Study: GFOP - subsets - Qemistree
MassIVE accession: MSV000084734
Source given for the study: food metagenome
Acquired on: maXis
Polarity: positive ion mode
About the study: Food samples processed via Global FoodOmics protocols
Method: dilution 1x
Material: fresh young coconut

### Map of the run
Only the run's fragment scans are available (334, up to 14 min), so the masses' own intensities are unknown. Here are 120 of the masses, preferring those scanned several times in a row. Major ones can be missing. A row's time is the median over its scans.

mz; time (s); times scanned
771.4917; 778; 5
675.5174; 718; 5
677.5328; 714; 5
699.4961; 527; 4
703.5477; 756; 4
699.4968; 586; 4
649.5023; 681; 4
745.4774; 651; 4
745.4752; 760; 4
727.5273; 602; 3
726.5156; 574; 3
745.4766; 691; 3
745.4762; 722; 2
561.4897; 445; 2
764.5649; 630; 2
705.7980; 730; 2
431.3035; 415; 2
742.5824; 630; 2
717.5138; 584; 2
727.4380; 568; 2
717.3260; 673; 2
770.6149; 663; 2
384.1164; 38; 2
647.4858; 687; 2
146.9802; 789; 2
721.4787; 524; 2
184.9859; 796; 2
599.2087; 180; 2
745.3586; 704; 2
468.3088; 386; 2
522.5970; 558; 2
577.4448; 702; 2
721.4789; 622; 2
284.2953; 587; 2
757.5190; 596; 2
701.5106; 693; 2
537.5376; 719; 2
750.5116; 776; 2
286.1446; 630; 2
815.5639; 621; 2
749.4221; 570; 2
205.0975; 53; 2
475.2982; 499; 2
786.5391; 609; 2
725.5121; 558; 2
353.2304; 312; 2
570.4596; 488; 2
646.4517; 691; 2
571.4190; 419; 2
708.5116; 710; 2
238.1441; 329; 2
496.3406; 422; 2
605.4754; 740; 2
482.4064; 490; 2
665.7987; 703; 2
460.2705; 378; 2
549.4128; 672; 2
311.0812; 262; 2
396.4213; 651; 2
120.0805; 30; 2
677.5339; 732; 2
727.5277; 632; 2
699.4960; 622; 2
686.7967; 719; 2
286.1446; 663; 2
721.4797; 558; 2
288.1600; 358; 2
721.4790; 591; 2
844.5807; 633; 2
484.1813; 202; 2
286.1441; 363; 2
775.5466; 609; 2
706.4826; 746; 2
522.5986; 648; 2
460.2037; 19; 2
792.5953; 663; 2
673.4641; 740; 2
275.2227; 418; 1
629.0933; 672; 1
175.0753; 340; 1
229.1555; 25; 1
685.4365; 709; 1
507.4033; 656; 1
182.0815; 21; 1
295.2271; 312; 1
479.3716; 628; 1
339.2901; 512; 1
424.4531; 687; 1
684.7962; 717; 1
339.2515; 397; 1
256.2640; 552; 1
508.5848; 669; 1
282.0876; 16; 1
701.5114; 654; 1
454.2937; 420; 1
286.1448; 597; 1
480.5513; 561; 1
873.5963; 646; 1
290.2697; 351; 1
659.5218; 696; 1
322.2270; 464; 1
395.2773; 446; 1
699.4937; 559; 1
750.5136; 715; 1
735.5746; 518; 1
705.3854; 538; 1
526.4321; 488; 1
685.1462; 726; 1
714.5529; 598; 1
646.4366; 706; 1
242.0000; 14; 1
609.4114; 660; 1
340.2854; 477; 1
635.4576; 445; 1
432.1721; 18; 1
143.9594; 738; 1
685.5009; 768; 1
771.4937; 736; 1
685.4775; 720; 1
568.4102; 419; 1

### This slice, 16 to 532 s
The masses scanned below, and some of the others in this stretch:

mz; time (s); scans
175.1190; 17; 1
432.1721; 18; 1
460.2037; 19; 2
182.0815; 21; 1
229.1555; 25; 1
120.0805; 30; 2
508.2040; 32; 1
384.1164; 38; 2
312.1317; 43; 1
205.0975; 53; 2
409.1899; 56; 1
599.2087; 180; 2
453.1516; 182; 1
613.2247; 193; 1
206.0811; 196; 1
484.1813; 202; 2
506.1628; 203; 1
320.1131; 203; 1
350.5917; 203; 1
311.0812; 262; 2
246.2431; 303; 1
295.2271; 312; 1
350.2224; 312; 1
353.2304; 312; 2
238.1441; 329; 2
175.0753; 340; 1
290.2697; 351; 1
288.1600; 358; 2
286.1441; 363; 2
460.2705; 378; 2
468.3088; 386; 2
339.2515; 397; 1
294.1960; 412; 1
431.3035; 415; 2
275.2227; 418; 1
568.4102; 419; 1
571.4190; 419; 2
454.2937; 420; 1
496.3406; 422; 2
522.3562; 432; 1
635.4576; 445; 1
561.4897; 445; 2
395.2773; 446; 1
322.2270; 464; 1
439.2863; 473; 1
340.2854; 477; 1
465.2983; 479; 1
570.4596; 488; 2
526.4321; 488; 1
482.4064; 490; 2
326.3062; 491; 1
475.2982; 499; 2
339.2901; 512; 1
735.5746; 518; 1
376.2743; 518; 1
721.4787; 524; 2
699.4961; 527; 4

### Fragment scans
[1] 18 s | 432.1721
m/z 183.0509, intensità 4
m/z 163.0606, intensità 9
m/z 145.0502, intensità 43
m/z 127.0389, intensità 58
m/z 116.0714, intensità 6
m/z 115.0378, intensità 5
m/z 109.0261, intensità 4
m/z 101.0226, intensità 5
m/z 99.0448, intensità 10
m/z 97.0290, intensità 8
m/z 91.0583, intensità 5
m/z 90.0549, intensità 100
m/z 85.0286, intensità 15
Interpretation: Ion formula probably C15H30NO13+. Confidence 0.58.
Annotated peaks: 85.0286 = C4H5O2+; 97.0290 = C5H5O2+; 99.0448 = C5H7O2+; 101.0226 = C4H5O3+; 127.0389 = C6H7O3+; 145.0502 = C6H9O4+; 163.0606 = C6H11O5+

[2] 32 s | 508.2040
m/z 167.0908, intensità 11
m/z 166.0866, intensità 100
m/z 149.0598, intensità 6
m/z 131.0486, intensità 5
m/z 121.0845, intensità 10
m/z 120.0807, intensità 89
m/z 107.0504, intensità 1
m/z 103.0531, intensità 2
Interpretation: Low-mass fragments fit 166.0866 C9H12NO2+, 120.0807 C8H10N+. No formula scored well. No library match.

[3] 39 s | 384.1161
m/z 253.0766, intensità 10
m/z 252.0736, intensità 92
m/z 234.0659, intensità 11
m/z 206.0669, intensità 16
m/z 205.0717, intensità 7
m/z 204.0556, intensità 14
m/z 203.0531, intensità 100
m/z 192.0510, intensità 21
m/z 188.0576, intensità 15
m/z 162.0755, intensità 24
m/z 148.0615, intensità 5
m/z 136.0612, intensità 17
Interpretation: Likely S-N6-succinyladenosine, O=C(O)CC(Nc1ncnc2c1ncn2C1OC(CO)C(O)C1O)C(=O)O (C14H17N5O8, [M+H]+). Confidence 0.73.
Chance of each structure for C14H17N5O8 [M+H]+: S-N6-succinyladenosine, O=C(O)CC(Nc1ncnc2c1ncn2C1OC(CO)C(O)C1O)C(=O)O (0.73); other (0.27)
Annotated peaks: 148.0615 = C6H6N5+; 162.0755 = C6H12NO4+; 188.0576 = C10H8N2O2+•; 203.0531 = C6H9N3O5+•; 205.0717 = C9H9N4O2+ (C5H9NO6 lost); 206.0669 = C8H8N5O2+ (C6H10O6 lost); 252.0736 = C11H12N2O5+•

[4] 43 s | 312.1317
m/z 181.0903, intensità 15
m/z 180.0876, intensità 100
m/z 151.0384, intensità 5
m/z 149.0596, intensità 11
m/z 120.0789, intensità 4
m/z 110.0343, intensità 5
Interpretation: [M+H]+ of C12H17N5O5; a weak lead is N2,N2-Dimethylguanosine, CN(C)c1nc2c(ncn2C2OC(CO)C(O)C2O)c(=O)[nH]1 or something close to it. Confidence 0.55.
Chance of each structure for C12H17N5O5 [M+H]+: N2,N2-Dimethylguanosine, CN(C)c1nc2c(ncn2C2OC(CO)C(O)C2O)c(=O)[nH]1 (0.48); other (0.52)
Annotated peaks: 110.0343 = C4H4N3O+; 149.0596 = C9H9O2+ (C3H9N5O3 lost); 151.0384 = C8H7O3+ (C4H11N5O2 lost); 180.0876 = C7H10N5O+ (C5H8O4 lost)

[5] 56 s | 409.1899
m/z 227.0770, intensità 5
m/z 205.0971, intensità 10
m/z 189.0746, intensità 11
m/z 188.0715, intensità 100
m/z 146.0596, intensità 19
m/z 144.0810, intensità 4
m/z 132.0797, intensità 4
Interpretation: The ion is C22H25N4O4+.

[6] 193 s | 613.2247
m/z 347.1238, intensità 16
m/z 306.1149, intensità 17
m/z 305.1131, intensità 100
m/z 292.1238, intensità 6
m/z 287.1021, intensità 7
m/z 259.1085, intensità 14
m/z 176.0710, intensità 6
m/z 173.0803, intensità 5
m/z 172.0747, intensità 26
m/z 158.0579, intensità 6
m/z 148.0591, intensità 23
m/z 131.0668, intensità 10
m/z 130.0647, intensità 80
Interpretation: Low-mass fragments fit 130.0647 C9H8N+. No formula scored well. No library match.

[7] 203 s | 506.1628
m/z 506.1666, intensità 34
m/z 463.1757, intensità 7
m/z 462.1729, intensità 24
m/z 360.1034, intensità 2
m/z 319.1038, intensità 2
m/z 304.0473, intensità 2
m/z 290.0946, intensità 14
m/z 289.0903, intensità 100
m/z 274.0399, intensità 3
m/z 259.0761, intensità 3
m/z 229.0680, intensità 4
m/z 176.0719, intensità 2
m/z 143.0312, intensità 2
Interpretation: Likely formula C22H29NO11 ([M+Na]+, ion C22H29NNaO11+). This ion alone may not settle the call. Confidence 0.86.
Annotated peaks: 229.0680 = C8H14NaO6+; 462.1729 = C21H29NNaO9+ (CO2 lost); 506.1666 = C22H29NNaO11+ (precursor)

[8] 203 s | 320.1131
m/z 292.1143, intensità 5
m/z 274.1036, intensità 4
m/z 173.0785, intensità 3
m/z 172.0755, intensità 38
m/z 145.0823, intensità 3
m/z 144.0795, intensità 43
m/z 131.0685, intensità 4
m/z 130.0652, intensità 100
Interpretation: Precursor loses C6H8O6 to 144.0795. Low-mass fragments fit 130.0652 C9H8N+. No formula scored well. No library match.

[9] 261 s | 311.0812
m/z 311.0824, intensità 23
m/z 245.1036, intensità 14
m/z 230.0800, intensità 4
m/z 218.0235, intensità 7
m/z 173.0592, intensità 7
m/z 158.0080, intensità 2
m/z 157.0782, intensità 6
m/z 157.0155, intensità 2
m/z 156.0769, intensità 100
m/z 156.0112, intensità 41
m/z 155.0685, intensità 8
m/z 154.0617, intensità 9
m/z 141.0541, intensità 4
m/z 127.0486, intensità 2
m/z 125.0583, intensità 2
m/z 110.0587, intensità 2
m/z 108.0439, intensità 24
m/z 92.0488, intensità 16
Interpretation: Likely Sulfadimethoxine, COc1cc(NS(=O)(=O)c2ccc(N)cc2)nc(OC)n1 (C12H14N4O4S, [M+H]+). Confidence 0.79. Likely class: Benzene and substituted derivatives.
Chance of each structure for C12H14N4O4S [M+H]+: Sulfadimethoxine, COc1cc(NS(=O)(=O)c2ccc(N)cc2)nc(OC)n1 (0.79); sulphamoprine, COc1cc(OC)nc(NS(=O)(=O)c2ccc(N)cc2)n1 (0.09); Sulfadoxine, COc1ncnc(NS(=O)(=O)c2ccc(N)cc2)c1OC (0.05); other (0.07)
Annotated peaks: 92.0488 = C6H6N+ from *c1ccc(N)cc1; 108.0439 = C6H6NO+; 154.0617 = C6H8N3O2+ from *Nc1cc(OC)nc(OC)n1; 156.0112 = C6H6NO2S+ from *S(=O)(=O)c1ccc(N)cc1; 156.0769 = C6H10N3O2+ from *Nc1cc(OC)nc(OC)n1; 218.0235 = C6H8N3O4S+ from *S(=O)(=O)Nc1cc(OC)nc(OC)n1; 245.1036 = C12H13N4O2+ (H2O2S lost); 311.0824 = C12H15N4O4S+ (precursor)

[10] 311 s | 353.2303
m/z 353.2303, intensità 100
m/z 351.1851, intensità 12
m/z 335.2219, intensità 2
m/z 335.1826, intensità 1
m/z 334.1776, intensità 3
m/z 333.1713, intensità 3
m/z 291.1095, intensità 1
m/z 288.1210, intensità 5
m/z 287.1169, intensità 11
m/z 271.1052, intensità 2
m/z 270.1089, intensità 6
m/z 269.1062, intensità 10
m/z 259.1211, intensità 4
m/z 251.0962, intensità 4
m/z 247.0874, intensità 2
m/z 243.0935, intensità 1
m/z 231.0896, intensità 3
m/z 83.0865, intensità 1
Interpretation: Ion formula probably C18H34NaO5+. This scan alone may not settle the call.

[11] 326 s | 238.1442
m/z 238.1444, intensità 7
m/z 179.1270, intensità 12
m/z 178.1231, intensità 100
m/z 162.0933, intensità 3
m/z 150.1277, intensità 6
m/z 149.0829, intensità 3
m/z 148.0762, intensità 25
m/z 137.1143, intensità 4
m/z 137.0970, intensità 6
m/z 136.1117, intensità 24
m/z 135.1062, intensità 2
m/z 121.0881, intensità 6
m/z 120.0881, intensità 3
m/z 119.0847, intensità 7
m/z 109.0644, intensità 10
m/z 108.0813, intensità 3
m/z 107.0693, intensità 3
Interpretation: Likely formula C13H19NO3 ([M+H]+, ion C13H20NO3+). Confidence 0.89.
Annotated peaks: 109.0644 = C7H9O+ (C6H11NO2 lost); 119.0847 = C9H11+ (C4H9NO3 lost); 136.1117 = C9H14N+ (C4H6O3 lost); 148.0762 = C9H10NO+ (C4H10O2 lost); 150.1277 = C10H16N+ (C3H4O3 lost); 178.1231 = C11H16NO+ (C2H4O2 lost); 238.1444 = C13H20NO3+ (precursor)

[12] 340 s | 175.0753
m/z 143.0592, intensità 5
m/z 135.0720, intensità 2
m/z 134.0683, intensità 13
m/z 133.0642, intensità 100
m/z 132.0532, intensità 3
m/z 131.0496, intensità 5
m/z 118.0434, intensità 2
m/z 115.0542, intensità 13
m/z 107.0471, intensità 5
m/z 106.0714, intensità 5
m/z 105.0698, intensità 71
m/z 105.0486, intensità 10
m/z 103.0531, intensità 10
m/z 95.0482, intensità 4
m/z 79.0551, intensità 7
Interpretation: Ion formula probably C11H11O2+. May be an in-source fragment. Confidence 0.88.
Annotated peaks: 79.0551 = C6H7+ (C5H4O2 lost); 95.0482 = C6H7O+ (C5H4O lost); 103.0531 = C8H7+ (C3H4O2 lost); 105.0698 = C8H9+ (C3H2O2 lost); 115.0542 = C9H7+ (C2H4O2 lost); 131.0496 = C9H7O+ (C2H4O lost); 133.0642 = C9H9O+ (C2H2O lost)

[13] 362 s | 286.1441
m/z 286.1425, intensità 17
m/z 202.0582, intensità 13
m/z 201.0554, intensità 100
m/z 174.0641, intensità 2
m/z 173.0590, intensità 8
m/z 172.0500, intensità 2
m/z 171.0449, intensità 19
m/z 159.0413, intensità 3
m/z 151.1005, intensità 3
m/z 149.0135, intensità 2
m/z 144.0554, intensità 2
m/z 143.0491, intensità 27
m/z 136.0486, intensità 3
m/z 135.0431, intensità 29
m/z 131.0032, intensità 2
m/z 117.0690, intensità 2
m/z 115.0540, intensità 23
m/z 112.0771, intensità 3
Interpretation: The ion is C17H20NO3+.

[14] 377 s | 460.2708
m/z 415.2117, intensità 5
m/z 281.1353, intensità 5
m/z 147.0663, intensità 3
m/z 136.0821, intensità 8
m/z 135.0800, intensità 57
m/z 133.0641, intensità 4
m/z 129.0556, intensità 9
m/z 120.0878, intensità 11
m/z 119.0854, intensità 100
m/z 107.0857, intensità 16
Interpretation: Low-mass fragments fit 119.0854 C9H11+, 107.0857 C8H11+. No formula scored well. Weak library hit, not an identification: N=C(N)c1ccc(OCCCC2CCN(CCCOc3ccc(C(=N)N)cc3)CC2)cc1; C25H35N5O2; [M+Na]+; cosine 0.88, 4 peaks.

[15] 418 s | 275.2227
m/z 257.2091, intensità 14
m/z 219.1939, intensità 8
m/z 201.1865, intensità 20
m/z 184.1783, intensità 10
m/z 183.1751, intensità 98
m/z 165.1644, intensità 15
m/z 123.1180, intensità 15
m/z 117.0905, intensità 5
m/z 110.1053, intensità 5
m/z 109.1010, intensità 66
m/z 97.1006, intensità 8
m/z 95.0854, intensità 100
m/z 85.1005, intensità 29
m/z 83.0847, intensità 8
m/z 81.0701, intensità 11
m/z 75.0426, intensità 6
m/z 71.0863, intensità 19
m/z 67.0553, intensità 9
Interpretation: Low-mass fragments fit 97.1006 C7H13+, 85.1005 C6H13+. No formula scored well. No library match.

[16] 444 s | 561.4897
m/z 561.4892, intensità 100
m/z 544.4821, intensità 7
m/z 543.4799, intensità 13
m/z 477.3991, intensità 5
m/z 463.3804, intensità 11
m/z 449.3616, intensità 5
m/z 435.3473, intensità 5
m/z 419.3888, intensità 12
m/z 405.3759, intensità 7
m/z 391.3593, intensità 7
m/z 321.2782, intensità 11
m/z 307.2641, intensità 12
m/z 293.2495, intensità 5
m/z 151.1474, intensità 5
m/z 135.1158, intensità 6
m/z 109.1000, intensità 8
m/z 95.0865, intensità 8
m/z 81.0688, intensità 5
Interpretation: The ion is C36H65O4+. This scan alone may not settle the call.

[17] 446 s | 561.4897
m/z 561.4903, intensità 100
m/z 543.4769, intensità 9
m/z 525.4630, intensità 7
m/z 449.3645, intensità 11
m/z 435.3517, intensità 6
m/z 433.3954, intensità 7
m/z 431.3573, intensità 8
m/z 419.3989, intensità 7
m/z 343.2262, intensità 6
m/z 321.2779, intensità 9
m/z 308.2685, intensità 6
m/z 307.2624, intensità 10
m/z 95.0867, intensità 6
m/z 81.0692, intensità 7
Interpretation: Ion formula probably C36H65O4+.

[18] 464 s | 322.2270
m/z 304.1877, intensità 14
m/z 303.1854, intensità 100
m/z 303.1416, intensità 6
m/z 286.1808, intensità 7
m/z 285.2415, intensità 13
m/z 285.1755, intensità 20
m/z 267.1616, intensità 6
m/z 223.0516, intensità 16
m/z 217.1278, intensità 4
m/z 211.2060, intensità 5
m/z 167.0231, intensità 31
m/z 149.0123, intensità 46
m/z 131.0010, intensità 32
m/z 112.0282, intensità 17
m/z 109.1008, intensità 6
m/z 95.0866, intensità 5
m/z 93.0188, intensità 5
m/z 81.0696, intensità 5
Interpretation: Low-mass fragments fit 109.1008 C8H13+, 81.0696 C6H9+. No formula scored well. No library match.

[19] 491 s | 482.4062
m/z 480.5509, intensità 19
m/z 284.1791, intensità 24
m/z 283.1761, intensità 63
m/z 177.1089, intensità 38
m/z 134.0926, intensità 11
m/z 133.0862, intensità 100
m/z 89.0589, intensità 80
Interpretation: Likely formula C25H52O7 ([M+NH4]+, ion C25H56NO7+). Confidence 0.87.
Chance of each structure for C25H52O7 [M+NH4]+: CCCCCCCCCCCCCOCCOCCOCCOCCOCCOCCO (0.27); CCCCCCCCCCCC(C)OCCOCCOCCOCCOCCOCCO (in silico) (0.08); other (0.65)

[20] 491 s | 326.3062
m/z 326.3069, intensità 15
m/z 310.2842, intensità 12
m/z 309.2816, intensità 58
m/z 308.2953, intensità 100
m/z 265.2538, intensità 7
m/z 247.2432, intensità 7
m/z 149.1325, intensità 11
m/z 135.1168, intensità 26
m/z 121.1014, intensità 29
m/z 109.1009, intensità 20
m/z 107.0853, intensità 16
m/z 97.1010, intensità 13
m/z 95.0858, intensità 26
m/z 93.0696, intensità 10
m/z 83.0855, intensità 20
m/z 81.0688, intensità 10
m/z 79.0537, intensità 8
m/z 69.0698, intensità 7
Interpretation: Tentatively the lipid NAE 18:1 (C20H39NO2, [M+H]+). Confidence 0.52.
Annotated peaks: 69.0698 = C5H9+; 79.0537 = C6H7+; 81.0688 = C6H9+; 83.0855 = C6H11+; 93.0696 = C7H9+; 95.0858 = C7H11+; 97.1010 = C7H13+; 107.0853 = C8H11+; 109.1009 = C8H13+; 121.1014 = C9H13+; 135.1168 = C10H15+; 149.1325 = C11H17+; 308.2953 = C20H38NO+ (H2O lost); 326.3069 = C20H40NO2+ (precursor)

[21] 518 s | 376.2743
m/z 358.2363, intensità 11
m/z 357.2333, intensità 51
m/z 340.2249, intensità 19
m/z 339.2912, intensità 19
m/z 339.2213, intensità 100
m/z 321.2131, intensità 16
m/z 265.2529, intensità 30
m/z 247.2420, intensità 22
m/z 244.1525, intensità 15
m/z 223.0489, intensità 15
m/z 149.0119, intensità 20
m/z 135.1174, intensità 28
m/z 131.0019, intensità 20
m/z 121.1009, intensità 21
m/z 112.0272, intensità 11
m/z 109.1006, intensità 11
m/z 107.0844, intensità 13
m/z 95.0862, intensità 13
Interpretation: Low-mass fragments fit 135.1174 C10H15+, 121.1009 C9H13+, 109.1006 C8H13+. No formula scored well. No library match.

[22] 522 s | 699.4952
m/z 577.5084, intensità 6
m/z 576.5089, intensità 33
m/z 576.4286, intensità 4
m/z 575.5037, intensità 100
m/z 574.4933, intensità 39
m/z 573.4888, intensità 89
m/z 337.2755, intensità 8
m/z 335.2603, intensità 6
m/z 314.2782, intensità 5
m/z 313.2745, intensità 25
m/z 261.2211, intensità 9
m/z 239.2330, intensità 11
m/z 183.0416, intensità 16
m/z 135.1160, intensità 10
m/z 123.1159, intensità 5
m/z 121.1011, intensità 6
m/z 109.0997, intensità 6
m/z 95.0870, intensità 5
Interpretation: [M+H]+ of C39H71O8P; a weak lead is CCC=CCC=CCC=CCCCCCCCC(=O)OC(COC(=O)CCCCCCCCCCCCCCC)COP(=O)(O)OCC or something close to it. Confidence 0.65.
Annotated peaks: 121.1011 = C9H13+; 123.1159 = C9H15+; 135.1160 = C10H15+; 183.0416 = C5H12O5P+; 261.2211 = C18H29O+; 313.2745 = C19H37O3+; 573.4888 = C37H65O4+ (C2H7O4P lost); 575.5037 = C37H67O4+ (C2H5O4P lost)

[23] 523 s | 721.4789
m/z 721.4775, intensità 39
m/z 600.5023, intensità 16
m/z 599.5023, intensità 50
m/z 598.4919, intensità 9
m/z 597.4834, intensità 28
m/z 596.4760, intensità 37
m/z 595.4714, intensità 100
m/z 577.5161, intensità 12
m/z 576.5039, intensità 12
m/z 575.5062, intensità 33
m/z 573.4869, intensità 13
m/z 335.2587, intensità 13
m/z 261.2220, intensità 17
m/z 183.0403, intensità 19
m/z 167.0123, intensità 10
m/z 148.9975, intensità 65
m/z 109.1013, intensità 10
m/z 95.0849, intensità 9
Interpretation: Appears at about the same time as scan 22, and together they fit one molecule, C39H71O8P, as [M+H]+ there and [M+Na]+ here. That would make the ion C39H71NaO8P+.
Annotated peaks: 95.0849 = C7H11+; 109.1013 = C8H13+; 148.9975 = C2H7NaO4P+; 261.2220 = C18H29O+; 335.2587 = C21H35O3+; 597.4834 = C37H66NaO4+ (C2H5O4P lost); 599.5023 = C37H68NaO4+ (C2H3O4P lost); 721.4775 = C39H71NaO8P+ (precursor)

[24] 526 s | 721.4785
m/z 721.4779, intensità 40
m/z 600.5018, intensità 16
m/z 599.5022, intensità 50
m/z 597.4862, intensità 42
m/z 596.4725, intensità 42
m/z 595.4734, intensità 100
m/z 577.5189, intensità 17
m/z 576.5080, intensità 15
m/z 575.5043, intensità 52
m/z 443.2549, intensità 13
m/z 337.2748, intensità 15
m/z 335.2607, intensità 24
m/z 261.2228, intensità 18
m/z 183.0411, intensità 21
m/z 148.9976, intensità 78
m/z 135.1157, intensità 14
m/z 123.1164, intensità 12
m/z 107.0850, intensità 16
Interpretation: Comes out with scan 22, and together they fit one molecule, C39H71O8P, as [M+H]+ there and [M+Na]+ here. The ion is then C39H71NaO8P+.
Annotated peaks: 107.0850 = C8H11+; 123.1164 = C9H15+; 135.1157 = C10H15+; 148.9976 = C2H7NaO4P+; 337.2748 = C21H37O3+; 443.2549 = C23H40O6P+; 575.5043 = C37H67O4+ (C2H4NaO4P lost); 577.5189 = C37H69O4+ (C2H2NaO4P lost); 597.4862 = C37H66NaO4+ (C2H5O4P lost); 599.5022 = C37H68NaO4+ (C2H3O4P lost); 721.4779 = C39H71NaO8P+ (precursor)

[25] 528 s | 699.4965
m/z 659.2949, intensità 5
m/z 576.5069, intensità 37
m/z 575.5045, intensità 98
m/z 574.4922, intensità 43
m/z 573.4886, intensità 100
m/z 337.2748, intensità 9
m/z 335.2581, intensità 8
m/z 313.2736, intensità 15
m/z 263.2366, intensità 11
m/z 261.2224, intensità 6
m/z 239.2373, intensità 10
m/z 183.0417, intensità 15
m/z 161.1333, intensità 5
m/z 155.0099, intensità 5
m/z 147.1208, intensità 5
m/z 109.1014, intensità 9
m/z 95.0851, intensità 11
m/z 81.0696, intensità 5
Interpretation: [M+H]+ of C39H71O8P; a weak lead is CCC=CCC=CCC=CCCCCCCCC(=O)OC(COC(=O)CCCCCCCCCCCCCCC)COP(=O)(O)OCC or something close to it. Confidence 0.65.
Annotated peaks: 81.0696 = C6H9+; 95.0851 = C7H11+; 109.1014 = C8H13+; 155.0099 = C3H8O5P+; 183.0417 = C5H12O5P+; 239.2373 = C16H31O+; 263.2366 = C18H31O+; 313.2736 = C19H37O3+; 335.2581 = C21H35O3+; 573.4886 = C37H65O4+ (C2H7O4P lost); 575.5045 = C37H67O4+ (C2H5O4P lost)

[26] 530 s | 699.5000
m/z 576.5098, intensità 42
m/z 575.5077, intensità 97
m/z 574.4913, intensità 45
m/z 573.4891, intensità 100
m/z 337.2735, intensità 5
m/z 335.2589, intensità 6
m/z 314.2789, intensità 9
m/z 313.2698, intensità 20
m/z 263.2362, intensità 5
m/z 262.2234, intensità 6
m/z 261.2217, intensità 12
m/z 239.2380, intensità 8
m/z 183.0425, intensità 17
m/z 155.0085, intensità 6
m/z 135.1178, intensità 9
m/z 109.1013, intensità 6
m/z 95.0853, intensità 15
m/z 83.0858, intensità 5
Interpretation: Ion formula probably C39H72O8P+. This ion alone may not settle the call. Confidence 0.50.
Annotated peaks: 83.0858 = C6H11+; 95.0853 = C7H11+; 109.1013 = C8H13+; 183.0425 = C5H12O5P+; 261.2217 = C18H29O+; 263.2362 = C18H31O+; 335.2589 = C21H35O3+; 337.2735 = C21H37O3+; 573.4891 = C37H65O4+ (C2H7O4P lost)

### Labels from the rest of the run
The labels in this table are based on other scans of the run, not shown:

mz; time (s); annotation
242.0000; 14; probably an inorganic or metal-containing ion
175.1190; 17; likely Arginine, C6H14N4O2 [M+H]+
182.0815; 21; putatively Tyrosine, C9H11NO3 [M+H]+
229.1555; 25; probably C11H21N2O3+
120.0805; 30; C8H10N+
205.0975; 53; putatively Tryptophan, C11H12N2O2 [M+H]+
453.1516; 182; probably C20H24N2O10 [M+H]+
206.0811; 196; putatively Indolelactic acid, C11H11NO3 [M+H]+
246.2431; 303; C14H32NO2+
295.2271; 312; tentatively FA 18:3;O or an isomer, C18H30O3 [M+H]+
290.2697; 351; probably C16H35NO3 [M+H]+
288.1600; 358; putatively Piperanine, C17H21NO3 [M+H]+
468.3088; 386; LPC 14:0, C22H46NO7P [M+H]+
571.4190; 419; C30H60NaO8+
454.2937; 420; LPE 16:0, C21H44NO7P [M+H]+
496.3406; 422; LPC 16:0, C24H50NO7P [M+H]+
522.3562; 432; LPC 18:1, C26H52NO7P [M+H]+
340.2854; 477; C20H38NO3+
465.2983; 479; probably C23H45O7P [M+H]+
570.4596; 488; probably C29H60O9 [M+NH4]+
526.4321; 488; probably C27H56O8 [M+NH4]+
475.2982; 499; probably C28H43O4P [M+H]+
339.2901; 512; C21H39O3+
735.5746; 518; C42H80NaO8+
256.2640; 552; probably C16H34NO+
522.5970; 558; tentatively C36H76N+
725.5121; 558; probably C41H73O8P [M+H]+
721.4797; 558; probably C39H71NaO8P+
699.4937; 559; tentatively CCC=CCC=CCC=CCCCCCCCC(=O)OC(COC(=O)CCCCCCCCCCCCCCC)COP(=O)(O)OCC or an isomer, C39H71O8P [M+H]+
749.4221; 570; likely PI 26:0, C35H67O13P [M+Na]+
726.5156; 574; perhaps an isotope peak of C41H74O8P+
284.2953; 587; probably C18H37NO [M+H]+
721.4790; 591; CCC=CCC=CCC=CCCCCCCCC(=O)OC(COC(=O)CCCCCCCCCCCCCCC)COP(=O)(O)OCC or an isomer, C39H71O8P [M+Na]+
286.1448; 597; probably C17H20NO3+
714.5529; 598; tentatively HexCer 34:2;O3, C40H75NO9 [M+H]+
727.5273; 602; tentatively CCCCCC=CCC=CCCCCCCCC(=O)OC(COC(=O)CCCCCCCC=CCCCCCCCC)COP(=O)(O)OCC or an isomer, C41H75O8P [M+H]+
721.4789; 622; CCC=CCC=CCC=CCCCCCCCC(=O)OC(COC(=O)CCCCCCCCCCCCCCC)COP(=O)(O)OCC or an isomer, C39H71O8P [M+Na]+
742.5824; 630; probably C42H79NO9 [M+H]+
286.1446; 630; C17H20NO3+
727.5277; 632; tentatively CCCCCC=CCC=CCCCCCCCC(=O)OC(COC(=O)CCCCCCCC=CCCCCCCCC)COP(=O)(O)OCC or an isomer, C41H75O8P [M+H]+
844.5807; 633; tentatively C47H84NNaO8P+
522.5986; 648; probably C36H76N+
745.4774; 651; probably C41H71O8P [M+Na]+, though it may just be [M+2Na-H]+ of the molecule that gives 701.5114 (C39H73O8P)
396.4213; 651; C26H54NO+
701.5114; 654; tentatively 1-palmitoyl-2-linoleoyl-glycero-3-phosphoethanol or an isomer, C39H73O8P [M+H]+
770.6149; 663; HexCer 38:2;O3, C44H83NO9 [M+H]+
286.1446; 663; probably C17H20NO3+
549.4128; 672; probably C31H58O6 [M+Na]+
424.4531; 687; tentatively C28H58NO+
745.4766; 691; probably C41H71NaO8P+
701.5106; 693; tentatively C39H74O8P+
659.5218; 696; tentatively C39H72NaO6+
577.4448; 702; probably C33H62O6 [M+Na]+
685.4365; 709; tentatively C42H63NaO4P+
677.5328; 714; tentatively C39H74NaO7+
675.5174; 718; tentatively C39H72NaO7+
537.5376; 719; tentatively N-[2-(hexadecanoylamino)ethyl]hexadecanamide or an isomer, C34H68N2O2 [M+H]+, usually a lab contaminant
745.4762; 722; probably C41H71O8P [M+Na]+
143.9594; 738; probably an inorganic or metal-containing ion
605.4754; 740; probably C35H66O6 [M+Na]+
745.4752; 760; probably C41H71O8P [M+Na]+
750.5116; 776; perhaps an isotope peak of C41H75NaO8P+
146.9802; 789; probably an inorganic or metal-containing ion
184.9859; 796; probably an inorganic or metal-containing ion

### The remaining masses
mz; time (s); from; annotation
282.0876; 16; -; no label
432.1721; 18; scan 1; tentatively C15H30NO13+
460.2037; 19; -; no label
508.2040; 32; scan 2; no label
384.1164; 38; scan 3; likely S-N6-succinyladenosine, C14H17N5O8 [M+H]+
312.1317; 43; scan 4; tentatively N2,N2-Dimethylguanosine or an isomer, C12H17N5O5 [M+H]+
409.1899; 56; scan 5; probably C22H25N4O4+
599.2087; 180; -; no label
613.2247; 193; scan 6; no label
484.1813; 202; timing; probably [M+H]+ of the molecule that gives 506.1628 (C22H29NO11)
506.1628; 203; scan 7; probably C22H29NO11 [M+Na]+
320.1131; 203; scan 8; no label
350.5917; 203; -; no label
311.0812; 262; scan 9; likely Sulfadimethoxine, C12H14N4O4S [M+H]+, often an added standard
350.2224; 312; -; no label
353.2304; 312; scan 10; tentatively C18H34NaO5+
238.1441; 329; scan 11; probably C13H19NO3 [M+H]+
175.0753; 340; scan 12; tentatively C11H11O2+
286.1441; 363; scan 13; probably C17H20NO3+
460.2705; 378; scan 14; no label
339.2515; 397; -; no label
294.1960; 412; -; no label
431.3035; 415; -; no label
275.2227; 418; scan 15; no label
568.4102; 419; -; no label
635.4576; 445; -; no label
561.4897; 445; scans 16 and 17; probably C36H65O4+
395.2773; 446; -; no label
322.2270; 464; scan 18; no label
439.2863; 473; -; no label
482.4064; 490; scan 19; probably C25H52O7 [M+NH4]+
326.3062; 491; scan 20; tentatively NAE 18:1, C20H39NO2 [M+H]+
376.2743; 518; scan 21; no label
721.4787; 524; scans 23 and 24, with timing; probably [M+Na]+ of the molecule that gives 699.4961 (C39H71O8P)
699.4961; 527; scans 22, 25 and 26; tentatively CCC=CCC=CCC=CCCCCCCCC(=O)OC(COC(=O)CCCCCCCCCCCCCCC)COP(=O)(O)OCC or an isomer, C39H71O8P [M+H]+
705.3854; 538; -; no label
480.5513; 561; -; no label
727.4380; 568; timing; probably [M+H]+ of the molecule that gives 749.4221 (likely PI 26:0)
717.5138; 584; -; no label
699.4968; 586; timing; probably [M+H]+ of the molecule that gives 721.4790 (C39H71O8P)
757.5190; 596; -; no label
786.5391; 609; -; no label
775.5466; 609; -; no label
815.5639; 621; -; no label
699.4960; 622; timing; probably [M+H]+ of the molecule that gives 721.4789 (C39H71O8P)
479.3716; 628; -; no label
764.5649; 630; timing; probably [M+Na]+ of the molecule that gives 742.5824 (C42H79NO9)
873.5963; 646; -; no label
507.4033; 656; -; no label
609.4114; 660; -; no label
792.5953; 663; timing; probably [M+Na]+ of the molecule that gives 770.6149 (HexCer 38:2;O3)
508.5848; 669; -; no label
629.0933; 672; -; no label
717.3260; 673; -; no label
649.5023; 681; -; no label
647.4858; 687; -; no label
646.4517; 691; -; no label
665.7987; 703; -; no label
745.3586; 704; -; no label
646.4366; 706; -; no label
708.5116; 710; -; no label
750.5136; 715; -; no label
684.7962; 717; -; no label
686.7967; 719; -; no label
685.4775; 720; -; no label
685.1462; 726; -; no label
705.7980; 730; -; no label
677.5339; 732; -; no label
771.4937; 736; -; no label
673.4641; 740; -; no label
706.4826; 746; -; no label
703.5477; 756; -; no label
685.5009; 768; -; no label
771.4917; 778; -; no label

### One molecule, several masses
- At 203 s, 2 masses probably come from one molecule, C22H29NO11: 506.1628 [M+Na]+ and 484.1813 [M+H]+.
- At 527 s, 2 masses probably come from one molecule, tentatively CCC=CCC=CCC=CCCCCCCCC(=O)OC(COC(=O)CCCCCCCCCCCCCCC)COP(=O)(O)OCC or an isomer (C39H71O8P): 699.4961 [M+H]+ and 721.4787 [M+Na]+.
- At 570 s, 2 masses probably come from one molecule, likely PI 26:0 (C35H67O13P): 749.4221 [M+Na]+ and 727.4380 [M+H]+.
- At 591 s, 2 masses probably come from one molecule, CCC=CCC=CCC=CCCCCCCCC(=O)OC(COC(=O)CCCCCCCCCCCCCCC)COP(=O)(O)OCC or an isomer (C39H71O8P): 721.4790 [M+Na]+ and 699.4968 [M+H]+.
- At 622 s, 2 masses probably come from one molecule, CCC=CCC=CCC=CCCCCCCCC(=O)OC(COC(=O)CCCCCCCCCCCCCCC)COP(=O)(O)OCC or an isomer (C39H71O8P): 721.4789 [M+Na]+ and 699.4960 [M+H]+.
- At 630 s, 2 masses probably come from one molecule, C42H79NO9: 742.5824 [M+H]+ and 764.5649 [M+Na]+.
- At 663 s, 2 masses probably come from one molecule, HexCer 38:2;O3 (C44H83NO9): 770.6149 [M+H]+ and 792.5953 [M+Na]+.